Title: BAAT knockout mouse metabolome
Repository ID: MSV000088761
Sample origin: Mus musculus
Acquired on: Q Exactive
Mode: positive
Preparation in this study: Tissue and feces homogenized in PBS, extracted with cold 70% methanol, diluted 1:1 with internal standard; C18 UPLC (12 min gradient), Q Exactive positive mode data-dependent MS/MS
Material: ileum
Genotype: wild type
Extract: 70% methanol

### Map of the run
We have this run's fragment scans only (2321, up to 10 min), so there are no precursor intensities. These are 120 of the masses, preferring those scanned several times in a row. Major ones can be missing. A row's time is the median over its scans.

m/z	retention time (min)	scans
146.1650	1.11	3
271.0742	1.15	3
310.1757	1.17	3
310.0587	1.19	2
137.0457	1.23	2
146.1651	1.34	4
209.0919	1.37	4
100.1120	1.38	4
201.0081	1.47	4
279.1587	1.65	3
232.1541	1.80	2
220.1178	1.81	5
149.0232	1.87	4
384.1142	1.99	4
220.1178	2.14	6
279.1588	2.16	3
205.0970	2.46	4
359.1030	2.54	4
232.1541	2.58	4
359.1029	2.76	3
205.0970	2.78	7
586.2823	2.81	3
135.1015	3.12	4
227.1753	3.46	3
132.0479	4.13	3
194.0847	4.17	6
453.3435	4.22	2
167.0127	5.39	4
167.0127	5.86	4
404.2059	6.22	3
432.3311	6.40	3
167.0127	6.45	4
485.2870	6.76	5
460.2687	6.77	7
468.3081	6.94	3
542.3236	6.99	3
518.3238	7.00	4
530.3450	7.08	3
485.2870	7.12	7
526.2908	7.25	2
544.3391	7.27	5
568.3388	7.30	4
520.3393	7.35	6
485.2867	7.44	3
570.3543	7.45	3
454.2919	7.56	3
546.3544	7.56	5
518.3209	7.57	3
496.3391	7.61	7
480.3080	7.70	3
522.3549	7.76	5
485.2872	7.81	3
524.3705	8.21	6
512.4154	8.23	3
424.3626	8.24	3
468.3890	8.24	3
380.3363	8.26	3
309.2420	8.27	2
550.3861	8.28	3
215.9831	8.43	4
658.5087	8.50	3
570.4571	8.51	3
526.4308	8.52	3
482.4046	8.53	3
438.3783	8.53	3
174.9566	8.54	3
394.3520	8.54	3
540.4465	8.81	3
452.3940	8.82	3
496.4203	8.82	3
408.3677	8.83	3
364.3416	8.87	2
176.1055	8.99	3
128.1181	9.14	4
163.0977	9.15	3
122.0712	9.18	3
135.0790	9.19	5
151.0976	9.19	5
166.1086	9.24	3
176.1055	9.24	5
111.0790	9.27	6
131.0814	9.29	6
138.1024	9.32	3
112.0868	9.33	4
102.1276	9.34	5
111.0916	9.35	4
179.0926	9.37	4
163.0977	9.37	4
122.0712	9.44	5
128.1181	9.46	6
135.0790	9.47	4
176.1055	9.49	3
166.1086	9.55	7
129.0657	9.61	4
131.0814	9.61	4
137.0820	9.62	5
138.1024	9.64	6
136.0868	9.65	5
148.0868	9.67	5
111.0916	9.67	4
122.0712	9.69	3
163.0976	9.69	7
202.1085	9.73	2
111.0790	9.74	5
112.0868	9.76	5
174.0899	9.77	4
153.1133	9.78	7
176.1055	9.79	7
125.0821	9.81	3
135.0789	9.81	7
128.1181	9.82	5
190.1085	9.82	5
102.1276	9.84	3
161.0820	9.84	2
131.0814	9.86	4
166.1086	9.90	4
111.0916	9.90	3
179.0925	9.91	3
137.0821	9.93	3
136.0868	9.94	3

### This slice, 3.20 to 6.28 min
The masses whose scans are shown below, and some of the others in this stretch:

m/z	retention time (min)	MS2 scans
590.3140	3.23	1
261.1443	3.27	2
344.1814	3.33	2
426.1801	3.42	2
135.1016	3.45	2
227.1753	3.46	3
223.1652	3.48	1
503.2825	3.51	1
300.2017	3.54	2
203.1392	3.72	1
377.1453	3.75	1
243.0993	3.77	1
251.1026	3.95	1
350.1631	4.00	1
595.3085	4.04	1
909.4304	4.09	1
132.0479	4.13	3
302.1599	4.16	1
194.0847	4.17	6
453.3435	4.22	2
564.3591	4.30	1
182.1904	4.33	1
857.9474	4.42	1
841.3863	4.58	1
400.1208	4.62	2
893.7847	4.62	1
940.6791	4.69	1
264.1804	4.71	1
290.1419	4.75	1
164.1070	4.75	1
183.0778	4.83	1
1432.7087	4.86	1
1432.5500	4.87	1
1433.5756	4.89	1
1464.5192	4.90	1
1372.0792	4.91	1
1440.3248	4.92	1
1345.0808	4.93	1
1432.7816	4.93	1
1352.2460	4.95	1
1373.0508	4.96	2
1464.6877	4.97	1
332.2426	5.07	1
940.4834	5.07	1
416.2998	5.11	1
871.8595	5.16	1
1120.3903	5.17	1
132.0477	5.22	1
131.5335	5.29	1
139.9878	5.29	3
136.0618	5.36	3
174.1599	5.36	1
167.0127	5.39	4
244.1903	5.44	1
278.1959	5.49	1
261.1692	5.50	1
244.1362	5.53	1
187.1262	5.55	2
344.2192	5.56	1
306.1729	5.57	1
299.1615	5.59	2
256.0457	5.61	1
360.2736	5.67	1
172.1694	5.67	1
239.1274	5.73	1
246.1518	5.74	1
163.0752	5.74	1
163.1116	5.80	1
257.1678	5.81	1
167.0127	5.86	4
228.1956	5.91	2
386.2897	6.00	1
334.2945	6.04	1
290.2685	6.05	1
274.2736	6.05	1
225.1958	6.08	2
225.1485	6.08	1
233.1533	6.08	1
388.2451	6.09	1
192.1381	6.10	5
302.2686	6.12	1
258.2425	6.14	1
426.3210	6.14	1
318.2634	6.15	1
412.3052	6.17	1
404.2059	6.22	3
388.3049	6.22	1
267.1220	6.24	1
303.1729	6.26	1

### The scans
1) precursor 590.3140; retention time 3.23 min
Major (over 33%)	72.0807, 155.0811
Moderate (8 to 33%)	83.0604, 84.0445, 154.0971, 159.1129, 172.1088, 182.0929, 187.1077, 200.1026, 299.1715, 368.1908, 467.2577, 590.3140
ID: Ion C24H44N7O10+, likely [M+H]+ of C24H43N7O10; structure open.
Ranked candidates for C24H43N7O10 [M+H]+:
CC(NC(=O)C(N)CCC(N)=O)C(=O)NC(C(=O)NC(CO)C(=O)NC(C(=O)NC(CO)C(=O)O)C(C)C)C(C)C (in silico) 0.15
something else 0.85
Peak assignments:
590.3140 = C24H44N7O10+ precursor
368.1908 = C15H30NO9+
299.1715 = C13H23N4O4+
200.1026 = C8H14N3O3+
187.1077 = C8H15N2O3+
182.0929 = C8H12N3O2+
159.1129 = C7H15N2O2+
155.0811 = C7H11N2O2+
154.0971 = C7H12N3O+
84.0445 = C4H6NO+
83.0604 = C4H7N2+
72.0807 = C4H10N+

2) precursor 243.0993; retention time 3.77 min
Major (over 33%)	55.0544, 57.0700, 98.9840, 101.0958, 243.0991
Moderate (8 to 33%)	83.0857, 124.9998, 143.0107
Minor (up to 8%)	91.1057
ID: [M+H]+ of C8H19O6P; a weak lead is 2-butoxyethyl 2-hydroxyethyl hydrogen phosphate, CCCCOCCOP(=O)(O)OCCO or something close to it. Likely class: Organic phosphoric acids and derivatives.
Ranked candidates for C8H19O6P [M+H]+:
2-butoxyethyl 2-hydroxyethyl hydrogen phosphate, CCCCOCCOP(=O)(O)OCCO 0.35
2-(2-butoxyethoxy)ethyl dihydrogen phosphate, CCCCOCCOCCOP(=O)(O)O 0.16
something else 0.49
Peak assignments:
243.0991 = C8H20O6P+ precursor
143.0107 = C2H8O5P+
124.9998 = C2H6O4P+
101.0958 = C6H13O+
98.9840 = H4O4P+
83.0857 = C6H11+
57.0700 = C4H9+
55.0544 = C4H7+

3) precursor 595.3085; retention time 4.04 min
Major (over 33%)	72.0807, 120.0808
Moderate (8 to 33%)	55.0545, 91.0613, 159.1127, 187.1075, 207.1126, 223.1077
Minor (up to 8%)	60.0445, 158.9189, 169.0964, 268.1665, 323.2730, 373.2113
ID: Fragments with one fitting formula: 159.1127 C7H15N2O2+, 120.0808 C8H10N+, 72.0807 C4H10N+, 60.0445 C2H6NO+, 55.0545 C4H7+.

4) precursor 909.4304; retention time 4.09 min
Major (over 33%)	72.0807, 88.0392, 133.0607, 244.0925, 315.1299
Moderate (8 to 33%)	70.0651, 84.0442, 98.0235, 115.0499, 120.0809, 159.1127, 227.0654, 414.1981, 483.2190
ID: Tentative composition C39H61N10O15+.
Peak assignments:
244.0925 = C9H14N3O5+
227.0654 = C9H11N2O5+
159.1127 = C7H15N2O2+
133.0607 = C4H9N2O3+
120.0809 = C8H10N+
115.0499 = C4H7N2O2+
98.0235 = C4H4NO2+
88.0392 = C3H6NO2+
84.0442 = C4H6NO+
72.0807 = C4H10N+
70.0651 = C4H8N+

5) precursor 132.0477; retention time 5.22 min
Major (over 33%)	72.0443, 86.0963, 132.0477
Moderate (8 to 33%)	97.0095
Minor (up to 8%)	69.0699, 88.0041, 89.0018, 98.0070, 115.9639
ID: Tentative composition C5H10NOS+. Possibly formed in the source.

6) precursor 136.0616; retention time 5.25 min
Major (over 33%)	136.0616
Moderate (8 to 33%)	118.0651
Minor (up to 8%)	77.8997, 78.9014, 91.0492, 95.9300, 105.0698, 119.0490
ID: Ion formula C5H6N5+; adduct and structure open. This scan alone may not settle the call.

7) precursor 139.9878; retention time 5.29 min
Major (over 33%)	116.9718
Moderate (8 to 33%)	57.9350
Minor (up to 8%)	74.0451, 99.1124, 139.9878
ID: Reads as inorganic or metal-containing ion.

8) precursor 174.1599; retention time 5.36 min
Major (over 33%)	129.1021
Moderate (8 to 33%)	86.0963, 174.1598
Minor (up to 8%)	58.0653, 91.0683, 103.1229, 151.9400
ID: Ion formula C8H20N3O+; adduct and structure open.
Ranked candidates for C8H19N3O [M+H]+:
1-[3-(dimethylamino)propyl]-3-ethylurea, CCNC(=O)NCCCN(C)C 0.20
something else 0.80
Peak assignments:
174.1598 = C8H20N3O+ precursor
129.1021 = C6H13N2O+
103.1229 = C5H15N2+
86.0963 = C5H12N+
58.0653 = C3H8N+

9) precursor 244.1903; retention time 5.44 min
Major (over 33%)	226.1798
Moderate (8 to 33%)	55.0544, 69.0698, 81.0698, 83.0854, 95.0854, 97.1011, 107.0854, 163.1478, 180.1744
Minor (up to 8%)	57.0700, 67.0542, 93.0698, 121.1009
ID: Ion C13H26NO3+, likely [M+H]+ of C13H25NO3; structure open. Likely class: Fatty Acyls.
Ranked candidates for C13H25NO3 [M+H]+:
13-amino-13-oxotridecanoic acid, NC(=O)CCCCCCCCCCCC(=O)O (in silico) 0.21
something else 0.79
Peak assignments:
226.1798 = C13H24NO2+
180.1744 = C12H22N+
163.1478 = C12H19+
121.1009 = C9H13+
107.0854 = C8H11+
97.1011 = C7H13+
95.0854 = C7H11+
93.0698 = C7H9+
83.0854 = C6H11+
81.0698 = C6H9+
69.0698 = C5H9+
67.0542 = C5H7+
57.0700 = C4H9+
55.0544 = C4H7+

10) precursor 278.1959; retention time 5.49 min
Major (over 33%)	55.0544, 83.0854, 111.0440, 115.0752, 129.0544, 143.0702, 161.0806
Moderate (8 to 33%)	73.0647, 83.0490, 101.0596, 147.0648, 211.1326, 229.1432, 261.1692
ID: Ion C13H28NO5+, likely [M+NH4]+ of C13H24O5; structure open.
Peak assignments:
261.1692 = C13H25O5+
229.1432 = C12H21O4+
211.1326 = C12H19O3+
161.0806 = C7H13O4+
147.0648 = C6H11O4+
143.0702 = C7H11O3+
129.0544 = C6H9O3+
115.0752 = C6H11O2+
111.0440 = C6H7O2+
101.0596 = C5H9O2+
83.0854 = C6H11+
83.0490 = C5H7O+
73.0647 = C4H9O+
55.0544 = C4H7+

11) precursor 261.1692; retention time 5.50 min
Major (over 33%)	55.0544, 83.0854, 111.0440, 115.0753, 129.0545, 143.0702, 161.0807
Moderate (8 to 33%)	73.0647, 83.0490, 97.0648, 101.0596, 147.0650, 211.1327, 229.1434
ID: Comes out with scan 10, and the two masses fit one molecule, C13H24O5, as [M+NH4]+ there and [M+H]+ here. The ion is then C13H25O5+.
Ranked candidates for C13H24O5 [M+H]+:
6-O-(6-hydroxyhexyl) 1-O-methyl hexanedioate, COC(=O)CCCCC(=O)OCCCCCCO 0.45
O=C(O)CCCCCC(=O)OCCCCCCO (in silico) 0.06
something else 0.49
Peak assignments:
229.1434 = C12H21O4+
211.1327 = C12H19O3+
161.0807 = C7H13O4+
147.0650 = C6H11O4+
143.0702 = C7H11O3+
129.0545 = C6H9O3+
115.0753 = C6H11O2+
111.0440 = C6H7O2+
101.0596 = C5H9O2+
97.0648 = C6H9O+
83.0854 = C6H11+
83.0490 = C5H7O+
73.0647 = C4H9O+
55.0544 = C4H7+

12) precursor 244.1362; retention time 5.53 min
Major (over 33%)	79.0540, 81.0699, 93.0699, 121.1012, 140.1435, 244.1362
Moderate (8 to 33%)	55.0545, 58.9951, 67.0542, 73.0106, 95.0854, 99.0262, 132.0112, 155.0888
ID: Ion formula C12H22NO2S+; adduct and structure open. Likely class: Carboxylic acids and derivatives.
Peak assignments:
244.1362 = C12H22NO2S+ precursor
155.0888 = C9H15S+
140.1435 = C9H18N+
132.0112 = C4H6NO2S+
121.1012 = C9H13+
99.0262 = C5H7S+
95.0854 = C7H11+
93.0699 = C7H9+
81.0699 = C6H9+
79.0540 = C6H7+
73.0106 = C3H5S+
67.0542 = C5H7+
58.9951 = C2H3S+
55.0545 = C4H7+

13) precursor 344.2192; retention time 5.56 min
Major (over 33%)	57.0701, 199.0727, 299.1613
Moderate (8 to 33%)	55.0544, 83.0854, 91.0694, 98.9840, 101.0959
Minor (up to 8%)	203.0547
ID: Losses from the precursor: C2H7N to 299.1613. Fragments with one fitting formula: 101.0959 C6H13O+, 83.0854 C6H11+, 57.0701 C4H9+, 55.0544 C4H7+.

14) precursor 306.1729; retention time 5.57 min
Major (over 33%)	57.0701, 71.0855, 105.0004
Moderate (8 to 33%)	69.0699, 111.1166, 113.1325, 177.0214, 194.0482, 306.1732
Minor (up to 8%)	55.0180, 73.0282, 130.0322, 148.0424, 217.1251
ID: Ion formula C14H28NO4S+; adduct and structure open. Likely class: Carboxylic acids and derivatives.
Peak assignments:
306.1732 = C14H28NO4S+ precursor
217.1251 = C11H21O2S+
194.0482 = C6H12NO4S+
177.0214 = C6H9O4S+
148.0424 = C5H10NO2S+
130.0322 = C5H8NOS+
113.1325 = C8H17+
111.1166 = C8H15+
105.0004 = C3H5O2S+
73.0282 = C3H5O2+
71.0855 = C5H11+
69.0699 = C5H9+
57.0701 = C4H9+
55.0180 = C3H3O+

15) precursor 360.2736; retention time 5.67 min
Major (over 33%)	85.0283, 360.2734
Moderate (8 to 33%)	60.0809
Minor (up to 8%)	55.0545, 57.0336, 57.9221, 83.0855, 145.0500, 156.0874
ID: CAR 12:0;O, C19H37NO5, [M+H]+; acylcarnitine by its class-specific fragments.
Peak assignments:
360.2734 = C19H38NO5+ precursor
145.0500 = C6H9O4+
85.0283 = C4H5O2+
60.0809 = C3H10N+

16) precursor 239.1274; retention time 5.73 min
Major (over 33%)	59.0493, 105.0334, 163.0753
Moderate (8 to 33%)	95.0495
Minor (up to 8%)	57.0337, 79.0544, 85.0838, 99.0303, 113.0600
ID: Ion C13H19O4+, likely [M+H]+ of C13H18O4; structure open.
Ranked candidates for C13H18O4 [M+H]+:
2-[2-(2-methoxyethoxy)ethoxy]-1-phenylethanone, COCCOCCOCC(=O)c1ccccc1 0.14
1-(2-hydroxypropoxy)propan-2-yl benzoate, CC(O)COCC(C)OC(=O)c1ccccc1 0.09
something else 0.77
Peak assignments:
163.0753 = C10H11O2+
113.0600 = C6H9O2+
105.0334 = C7H5O+
95.0495 = C6H7O+
79.0544 = C6H7+
59.0493 = C3H7O+
57.0337 = C3H5O+

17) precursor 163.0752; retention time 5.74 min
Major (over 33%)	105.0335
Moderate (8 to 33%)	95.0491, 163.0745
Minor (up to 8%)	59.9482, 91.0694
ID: Ion formula C10H11O2+; adduct and structure open. Possibly formed in the source.
Peak assignments:
163.0745 = C10H11O2+ precursor
105.0335 = C7H5O+
95.0491 = C6H7O+

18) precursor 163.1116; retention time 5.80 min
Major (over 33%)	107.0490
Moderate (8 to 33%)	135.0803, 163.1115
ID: Ion formula C11H15O+; adduct and structure open.
Peak assignments:
163.1115 = C11H15O+ precursor
135.0803 = C9H11O+
107.0490 = C7H7O+

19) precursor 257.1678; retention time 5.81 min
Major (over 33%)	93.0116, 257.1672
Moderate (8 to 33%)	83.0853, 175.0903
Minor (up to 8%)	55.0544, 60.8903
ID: Ion C13H25N2OS+, likely [M+H]+ of C13H24N2OS; structure open.
Peak assignments:
257.1672 = C13H25N2OS+ precursor
175.0903 = C7H15N2OS+
83.0853 = C6H11+
55.0544 = C4H7+

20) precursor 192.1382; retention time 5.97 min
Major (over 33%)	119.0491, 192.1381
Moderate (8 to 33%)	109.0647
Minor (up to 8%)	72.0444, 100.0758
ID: Ion formula C12H18NO+; adduct and structure open. Likely class: Benzene and substituted derivatives.
Peak assignments:
192.1381 = C12H18NO+ precursor
119.0491 = C8H7O+
109.0647 = C7H9O+
100.0758 = C5H10NO+
72.0444 = C3H6NO+

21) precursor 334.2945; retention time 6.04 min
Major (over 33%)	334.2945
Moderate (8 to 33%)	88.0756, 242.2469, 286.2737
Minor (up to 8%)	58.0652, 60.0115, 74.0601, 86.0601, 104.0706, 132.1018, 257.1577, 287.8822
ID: Ion formula C18H40NO4+; adduct and structure open. Likely class: Organonitrogen compounds.
Peak assignments:
334.2945 = C18H40NO4+ precursor
286.2737 = C17H36NO2+
242.2469 = C15H32NO+
132.1018 = C6H14NO2+
104.0706 = C4H10NO2+
88.0756 = C4H10NO+
86.0601 = C4H8NO+
74.0601 = C3H8NO+
58.0652 = C3H8N+

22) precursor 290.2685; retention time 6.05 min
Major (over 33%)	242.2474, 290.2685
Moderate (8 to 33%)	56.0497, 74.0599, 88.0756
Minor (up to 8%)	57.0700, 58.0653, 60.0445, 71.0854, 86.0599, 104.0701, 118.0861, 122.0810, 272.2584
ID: Ion formula C16H36NO3+; adduct and structure open. Likely class: Organonitrogen compounds.
Peak assignments:
290.2685 = C16H36NO3+ precursor
242.2474 = C15H32NO+
122.0810 = C4H12NO3+
118.0861 = C5H12NO2+
88.0756 = C4H10NO+
74.0599 = C3H8NO+
71.0854 = C5H11+
60.0445 = C2H6NO+
58.0653 = C3H8N+
57.0700 = C4H9+
56.0497 = C3H6N+

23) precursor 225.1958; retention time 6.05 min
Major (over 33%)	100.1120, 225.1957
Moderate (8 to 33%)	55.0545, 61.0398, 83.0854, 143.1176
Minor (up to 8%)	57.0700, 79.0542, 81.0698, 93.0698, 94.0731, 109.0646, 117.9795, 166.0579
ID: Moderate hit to Dicyclohexylurea, C1CCCCC1NC(=O)NC1CCCCC1; C13H24N2O as [M+H]+. The formula is firmer than the structure. (Organic acids and derivatives / Organic carbonic acids and derivatives).
Peak assignments:
225.1957 = C13H25N2O+ precursor
143.1176 = C7H15N2O+
100.1120 = C6H14N+
83.0854 = C6H11+
55.0545 = C4H7+

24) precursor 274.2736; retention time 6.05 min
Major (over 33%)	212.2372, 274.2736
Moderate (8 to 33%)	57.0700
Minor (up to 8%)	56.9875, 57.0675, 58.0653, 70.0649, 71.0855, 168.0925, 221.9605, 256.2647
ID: Ion C16H36NO2+, likely [M+H]+ of C16H35NO2; structure open.
Ranked candidates for C16H35NO2 [M+H]+:
2-[2-(dodecylamino)ethoxy]ethanol, CCCCCCCCCCCCNCCOCCO 0.08
Lauryldiethanolamine, CCCCCCCCCCCCN(CCO)CCO 0.05
something else 0.87
Peak assignments:
274.2736 = C16H36NO2+ precursor
212.2372 = C14H30N+
71.0855 = C5H11+
70.0649 = C4H8N+
58.0653 = C3H8N+
57.0700 = C4H9+

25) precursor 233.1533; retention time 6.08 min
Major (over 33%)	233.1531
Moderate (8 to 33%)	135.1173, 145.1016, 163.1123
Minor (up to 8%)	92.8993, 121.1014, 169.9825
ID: Ion formula C15H21O2+; adduct and structure open.
Ranked candidates for C15H20O2 [M+H]+:
Pterosin Z, Cc1cc2c(c(C)c1CCO)C(=O)C(C)(C)C2 0.10
2,5,6,7,8-pentamethyl-3,4-dihydrochromene-2-carbaldehyde, Cc1c(C)c(C)c2c(c1C)CCC(C)(C=O)O2 0.07
3-methyl-5,7-di(propan-2-yl)-3H-1-benzofuran-2-one, CC(C)c1cc(C(C)C)c2c(c1)C(C)C(=O)O2 0.05
something else 0.78
Peak assignments:
233.1531 = C15H21O2+ precursor
163.1123 = C11H15O+
145.1016 = C11H13+
135.1173 = C10H15+
121.1014 = C9H13+

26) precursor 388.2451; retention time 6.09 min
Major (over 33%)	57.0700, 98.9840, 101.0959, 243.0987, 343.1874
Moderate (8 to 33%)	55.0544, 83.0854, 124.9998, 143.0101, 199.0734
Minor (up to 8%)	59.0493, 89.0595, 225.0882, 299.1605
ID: Ion C16H39NO7P+, likely [M+NH4]+ of C16H35O7P; structure open. Likely class: Organic phosphoric acids and derivatives.
Ranked candidates for C16H35O7P [M+NH4]+:
CCCCOCCOP(=O)(OCCOCC)OCCOCCCC (in silico) 0.10
something else 0.90
Peak assignments:
343.1874 = C14H32O7P+
299.1605 = C12H28O6P+
243.0987 = C8H20O6P+
199.0734 = C6H16O5P+
143.0101 = C2H8O5P+
124.9998 = C2H6O4P+
101.0959 = C6H13O+
98.9840 = H4O4P+
89.0595 = C4H9O2+
83.0854 = C6H11+
57.0700 = C4H9+
55.0544 = C4H7+

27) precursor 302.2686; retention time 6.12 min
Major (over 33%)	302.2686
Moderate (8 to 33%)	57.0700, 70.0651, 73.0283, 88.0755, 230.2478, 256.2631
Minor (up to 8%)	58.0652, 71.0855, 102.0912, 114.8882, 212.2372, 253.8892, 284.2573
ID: Ion C17H36NO3+, likely [M+H]+ of C17H35NO3; structure open.
Peak assignments:
302.2686 = C17H36NO3+ precursor
284.2573 = C17H34NO2+
256.2631 = C16H34NO+
230.2478 = C14H32NO+
212.2372 = C14H30N+
102.0912 = C5H12NO+
88.0755 = C4H10NO+
73.0283 = C3H5O2+
71.0855 = C5H11+
70.0651 = C4H8N+
58.0652 = C3H8N+
57.0700 = C4H9+

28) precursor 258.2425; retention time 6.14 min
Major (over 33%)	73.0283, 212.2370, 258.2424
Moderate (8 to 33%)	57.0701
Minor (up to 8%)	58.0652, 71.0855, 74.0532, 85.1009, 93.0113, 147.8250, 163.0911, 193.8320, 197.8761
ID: Ion C15H32NO2+, likely [M+H]+ of C15H31NO2; structure open. Likely class: Carboxylic acids and derivatives.
Peak assignments:
258.2424 = C15H32NO2+ precursor
212.2370 = C14H30N+
73.0283 = C3H5O2+
71.0855 = C5H11+
58.0652 = C3H8N+
57.0701 = C4H9+

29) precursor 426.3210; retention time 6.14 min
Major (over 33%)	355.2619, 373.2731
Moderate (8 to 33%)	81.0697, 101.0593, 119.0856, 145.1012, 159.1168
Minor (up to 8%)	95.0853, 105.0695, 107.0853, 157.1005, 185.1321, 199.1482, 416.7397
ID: C24H40O5, [M+NH4]+: cholic acid or an isomer (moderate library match). C(=O)(O)CCC(C)C1CCC2C3C(O)CC4CC(O)CCC4(C)C3CC(O)C12C. (Lipids and lipid-like molecules / Steroids and steroid derivatives).
Peak assignments:
373.2731 = C24H37O3+
355.2619 = C24H35O2+
199.1482 = C15H19+
185.1321 = C14H17+
159.1168 = C12H15+
157.1005 = C12H13+
145.1012 = C11H13+
119.0856 = C9H11+
107.0853 = C8H11+
105.0695 = C8H9+
101.0593 = C5H9O2+
95.0853 = C7H11+
81.0697 = C6H9+

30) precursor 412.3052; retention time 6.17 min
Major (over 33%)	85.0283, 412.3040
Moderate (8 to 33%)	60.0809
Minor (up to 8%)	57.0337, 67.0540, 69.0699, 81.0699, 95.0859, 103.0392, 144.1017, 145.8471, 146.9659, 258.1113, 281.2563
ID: CAR 16:2;O, C23H41NO5, [M+H]+; acylcarnitine by its class-specific fragments.
Peak assignments:
412.3040 = C23H42NO5+ precursor
144.1017 = C7H14NO2+
85.0283 = C4H5O2+
81.0699 = C6H9+
69.0699 = C5H9+
60.0809 = C3H10N+
57.0337 = C3H5O+

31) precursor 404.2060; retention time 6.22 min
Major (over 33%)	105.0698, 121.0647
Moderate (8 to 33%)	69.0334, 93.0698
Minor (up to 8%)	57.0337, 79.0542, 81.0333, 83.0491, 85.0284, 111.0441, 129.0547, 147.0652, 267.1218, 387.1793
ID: Ion C22H30NO6+, likely [M+NH4]+ of C22H26O6; structure open.
Ranked candidates for C22H26O6 [M+NH4]+:
Cc1ccc(C2OC3COC(c4ccc(C)cc4)OC3C(C(O)CO)O2)cc1 0.47
Cc1ccc(C2OCC(C(O)C(O)C3COC(c4ccc(C)cc4)O3)O2)cc1 0.09
Cc1ccccc1C1OC2COC(c3ccccc3C)OC2C(C(O)CO)O1 0.04
Cc1ccc(C2OCC(C3OC(c4ccc(C)cc4)OC3C(O)CO)O2)cc1 0.03
something else 0.37
Peak assignments:
147.0652 = C6H11O4+
129.0547 = C6H9O3+
121.0647 = C8H9O+
105.0698 = C8H9+
93.0698 = C7H9+
85.0284 = C4H5O2+
83.0491 = C5H7O+
69.0334 = C4H5O+

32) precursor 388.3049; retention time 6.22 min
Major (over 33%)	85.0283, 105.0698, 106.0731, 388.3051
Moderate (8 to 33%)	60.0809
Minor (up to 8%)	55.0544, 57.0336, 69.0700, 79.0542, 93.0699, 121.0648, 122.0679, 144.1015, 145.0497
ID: [M+H]+ of CAR 14:0;O, C21H41NO5 (rule-based lipid annotation). Only the carbons, unsaturation and extra oxygens of the chain are known.
Peak assignments:
388.3051 = C21H42NO5+ precursor
121.0648 = C8H9O+
105.0698 = C8H9+
93.0699 = C7H9+
85.0283 = C4H5O2+
60.0809 = C3H10N+
55.0544 = C4H7+

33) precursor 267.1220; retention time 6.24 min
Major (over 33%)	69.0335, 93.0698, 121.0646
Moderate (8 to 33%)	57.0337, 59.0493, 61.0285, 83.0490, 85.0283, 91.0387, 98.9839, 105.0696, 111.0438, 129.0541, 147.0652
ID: Ion formula C14H19O5+; adduct and structure open.
Ranked candidates for C14H20O6 [M+H-H2O]+:
Cc1ccc(C2OC(CO)C(O)C(C(O)CO)O2)cc1 0.06
Cc1ccc(C2OCC(O)C(C(O)C(O)CO)O2)cc1 0.06
something else 0.88
Peak assignments:
147.0652 = C6H11O4+
129.0541 = C6H9O3+
121.0646 = C8H9O+
111.0438 = C6H7O2+
105.0696 = C8H9+
93.0698 = C7H9+
91.0387 = C3H7O3+
85.0283 = C4H5O2+
83.0490 = C5H7O+
69.0335 = C4H5O+
61.0285 = C2H5O2+
59.0493 = C3H7O+
57.0337 = C3H5O+

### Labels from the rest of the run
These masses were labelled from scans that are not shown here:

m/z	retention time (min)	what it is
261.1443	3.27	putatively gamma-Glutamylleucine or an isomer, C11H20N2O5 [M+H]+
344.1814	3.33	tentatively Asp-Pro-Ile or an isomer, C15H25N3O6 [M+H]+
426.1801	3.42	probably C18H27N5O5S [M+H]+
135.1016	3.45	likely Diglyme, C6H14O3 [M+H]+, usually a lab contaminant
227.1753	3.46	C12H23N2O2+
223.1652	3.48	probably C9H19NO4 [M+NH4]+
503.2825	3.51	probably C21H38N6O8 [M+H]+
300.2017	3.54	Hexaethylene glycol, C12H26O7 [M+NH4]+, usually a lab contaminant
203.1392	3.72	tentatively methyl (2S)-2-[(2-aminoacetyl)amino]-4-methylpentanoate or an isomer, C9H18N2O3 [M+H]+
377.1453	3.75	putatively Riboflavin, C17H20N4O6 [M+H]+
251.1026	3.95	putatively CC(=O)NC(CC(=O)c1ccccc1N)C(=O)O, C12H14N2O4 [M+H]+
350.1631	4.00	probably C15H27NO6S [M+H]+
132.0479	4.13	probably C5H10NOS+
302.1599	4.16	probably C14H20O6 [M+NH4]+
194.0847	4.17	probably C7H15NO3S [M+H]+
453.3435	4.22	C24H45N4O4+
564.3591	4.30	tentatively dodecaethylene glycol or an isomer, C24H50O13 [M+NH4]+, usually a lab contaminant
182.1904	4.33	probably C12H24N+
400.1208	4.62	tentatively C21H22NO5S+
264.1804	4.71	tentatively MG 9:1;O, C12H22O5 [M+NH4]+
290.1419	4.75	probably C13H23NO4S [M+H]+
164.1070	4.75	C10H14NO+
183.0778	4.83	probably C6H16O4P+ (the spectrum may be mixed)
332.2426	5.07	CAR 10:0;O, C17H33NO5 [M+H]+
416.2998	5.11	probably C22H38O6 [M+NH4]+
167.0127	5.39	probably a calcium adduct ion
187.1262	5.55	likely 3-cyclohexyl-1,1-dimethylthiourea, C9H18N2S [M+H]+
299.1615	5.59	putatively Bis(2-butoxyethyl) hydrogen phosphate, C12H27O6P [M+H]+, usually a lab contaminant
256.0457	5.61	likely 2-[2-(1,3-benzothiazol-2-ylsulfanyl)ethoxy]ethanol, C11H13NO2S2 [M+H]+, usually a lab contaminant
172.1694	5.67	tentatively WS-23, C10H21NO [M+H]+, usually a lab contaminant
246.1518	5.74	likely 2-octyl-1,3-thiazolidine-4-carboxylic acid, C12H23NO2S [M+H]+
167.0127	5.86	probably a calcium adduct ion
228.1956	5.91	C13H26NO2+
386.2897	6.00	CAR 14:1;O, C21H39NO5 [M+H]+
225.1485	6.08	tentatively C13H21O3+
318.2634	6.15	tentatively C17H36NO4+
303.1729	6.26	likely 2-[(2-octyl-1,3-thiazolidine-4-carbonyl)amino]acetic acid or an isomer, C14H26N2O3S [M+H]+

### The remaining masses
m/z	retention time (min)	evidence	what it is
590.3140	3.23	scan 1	probably C24H43N7O10 [M+H]+
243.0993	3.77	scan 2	tentatively 2-butoxyethyl 2-hydroxyethyl hydrogen phosphate or an isomer, C8H19O6P [M+H]+, usually a lab contaminant
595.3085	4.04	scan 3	not assigned
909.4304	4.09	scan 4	tentatively C39H61N10O15+
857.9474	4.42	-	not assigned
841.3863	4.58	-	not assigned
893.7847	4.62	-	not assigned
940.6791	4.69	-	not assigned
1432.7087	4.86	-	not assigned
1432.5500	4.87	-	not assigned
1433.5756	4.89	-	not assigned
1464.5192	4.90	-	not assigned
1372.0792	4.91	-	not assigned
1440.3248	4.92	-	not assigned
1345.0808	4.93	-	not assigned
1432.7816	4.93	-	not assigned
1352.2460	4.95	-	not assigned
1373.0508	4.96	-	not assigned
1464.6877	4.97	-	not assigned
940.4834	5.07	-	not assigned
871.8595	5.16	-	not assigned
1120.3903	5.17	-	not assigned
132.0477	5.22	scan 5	tentatively C5H10NOS+
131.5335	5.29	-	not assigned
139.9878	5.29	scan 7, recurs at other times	probably an inorganic or metal-containing ion (perhaps background, or a peak's tail)
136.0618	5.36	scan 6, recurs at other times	probably C5H6N5+ (perhaps background, or a peak's tail)
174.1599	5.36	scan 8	C8H20N3O+
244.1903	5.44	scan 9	probably C13H25NO3 [M+H]+
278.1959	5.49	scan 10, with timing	probably [M+NH4]+ of the molecule that gives 261.1692 (C13H24O5)
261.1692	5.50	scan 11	probably C13H24O5 [M+H]+
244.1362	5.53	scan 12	C12H22NO2S+
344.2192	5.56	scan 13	not assigned
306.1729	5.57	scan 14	C14H28NO4S+
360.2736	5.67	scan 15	CAR 12:0;O, C19H37NO5 [M+H]+
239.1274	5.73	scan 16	probably C13H18O4 [M+H]+
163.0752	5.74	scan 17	C10H11O2+
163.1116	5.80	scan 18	C11H15O+
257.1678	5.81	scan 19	probably C13H24N2OS [M+H]+
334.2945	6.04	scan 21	C18H40NO4+
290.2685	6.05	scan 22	C16H36NO3+
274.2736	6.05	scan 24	probably C16H35NO2 [M+H]+
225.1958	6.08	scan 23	tentatively Dicyclohexylurea or an isomer, C13H24N2O [M+H]+, usually a lab contaminant
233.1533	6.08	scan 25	C15H21O2+
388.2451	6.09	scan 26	probably C16H35O7P [M+NH4]+
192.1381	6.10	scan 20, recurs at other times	C12H18NO+ (perhaps background, or a peak's tail)
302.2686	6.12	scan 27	probably C17H35NO3 [M+H]+
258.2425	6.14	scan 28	probably C15H31NO2 [M+H]+
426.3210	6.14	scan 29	tentatively cholic acid or an isomer, C24H40O5 [M+NH4]+
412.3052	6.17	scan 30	CAR 16:2;O, C23H41NO5 [M+H]+
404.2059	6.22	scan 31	probably C22H26O6 [M+NH4]+
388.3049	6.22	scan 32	CAR 14:0;O, C21H41NO5 [M+H]+
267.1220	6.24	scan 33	C14H19O5+

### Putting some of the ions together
- At 5.50 min, 2 masses probably come from one molecule, C13H24O5: 261.1692 [M+H]+ and 278.1959 [M+NH4]+.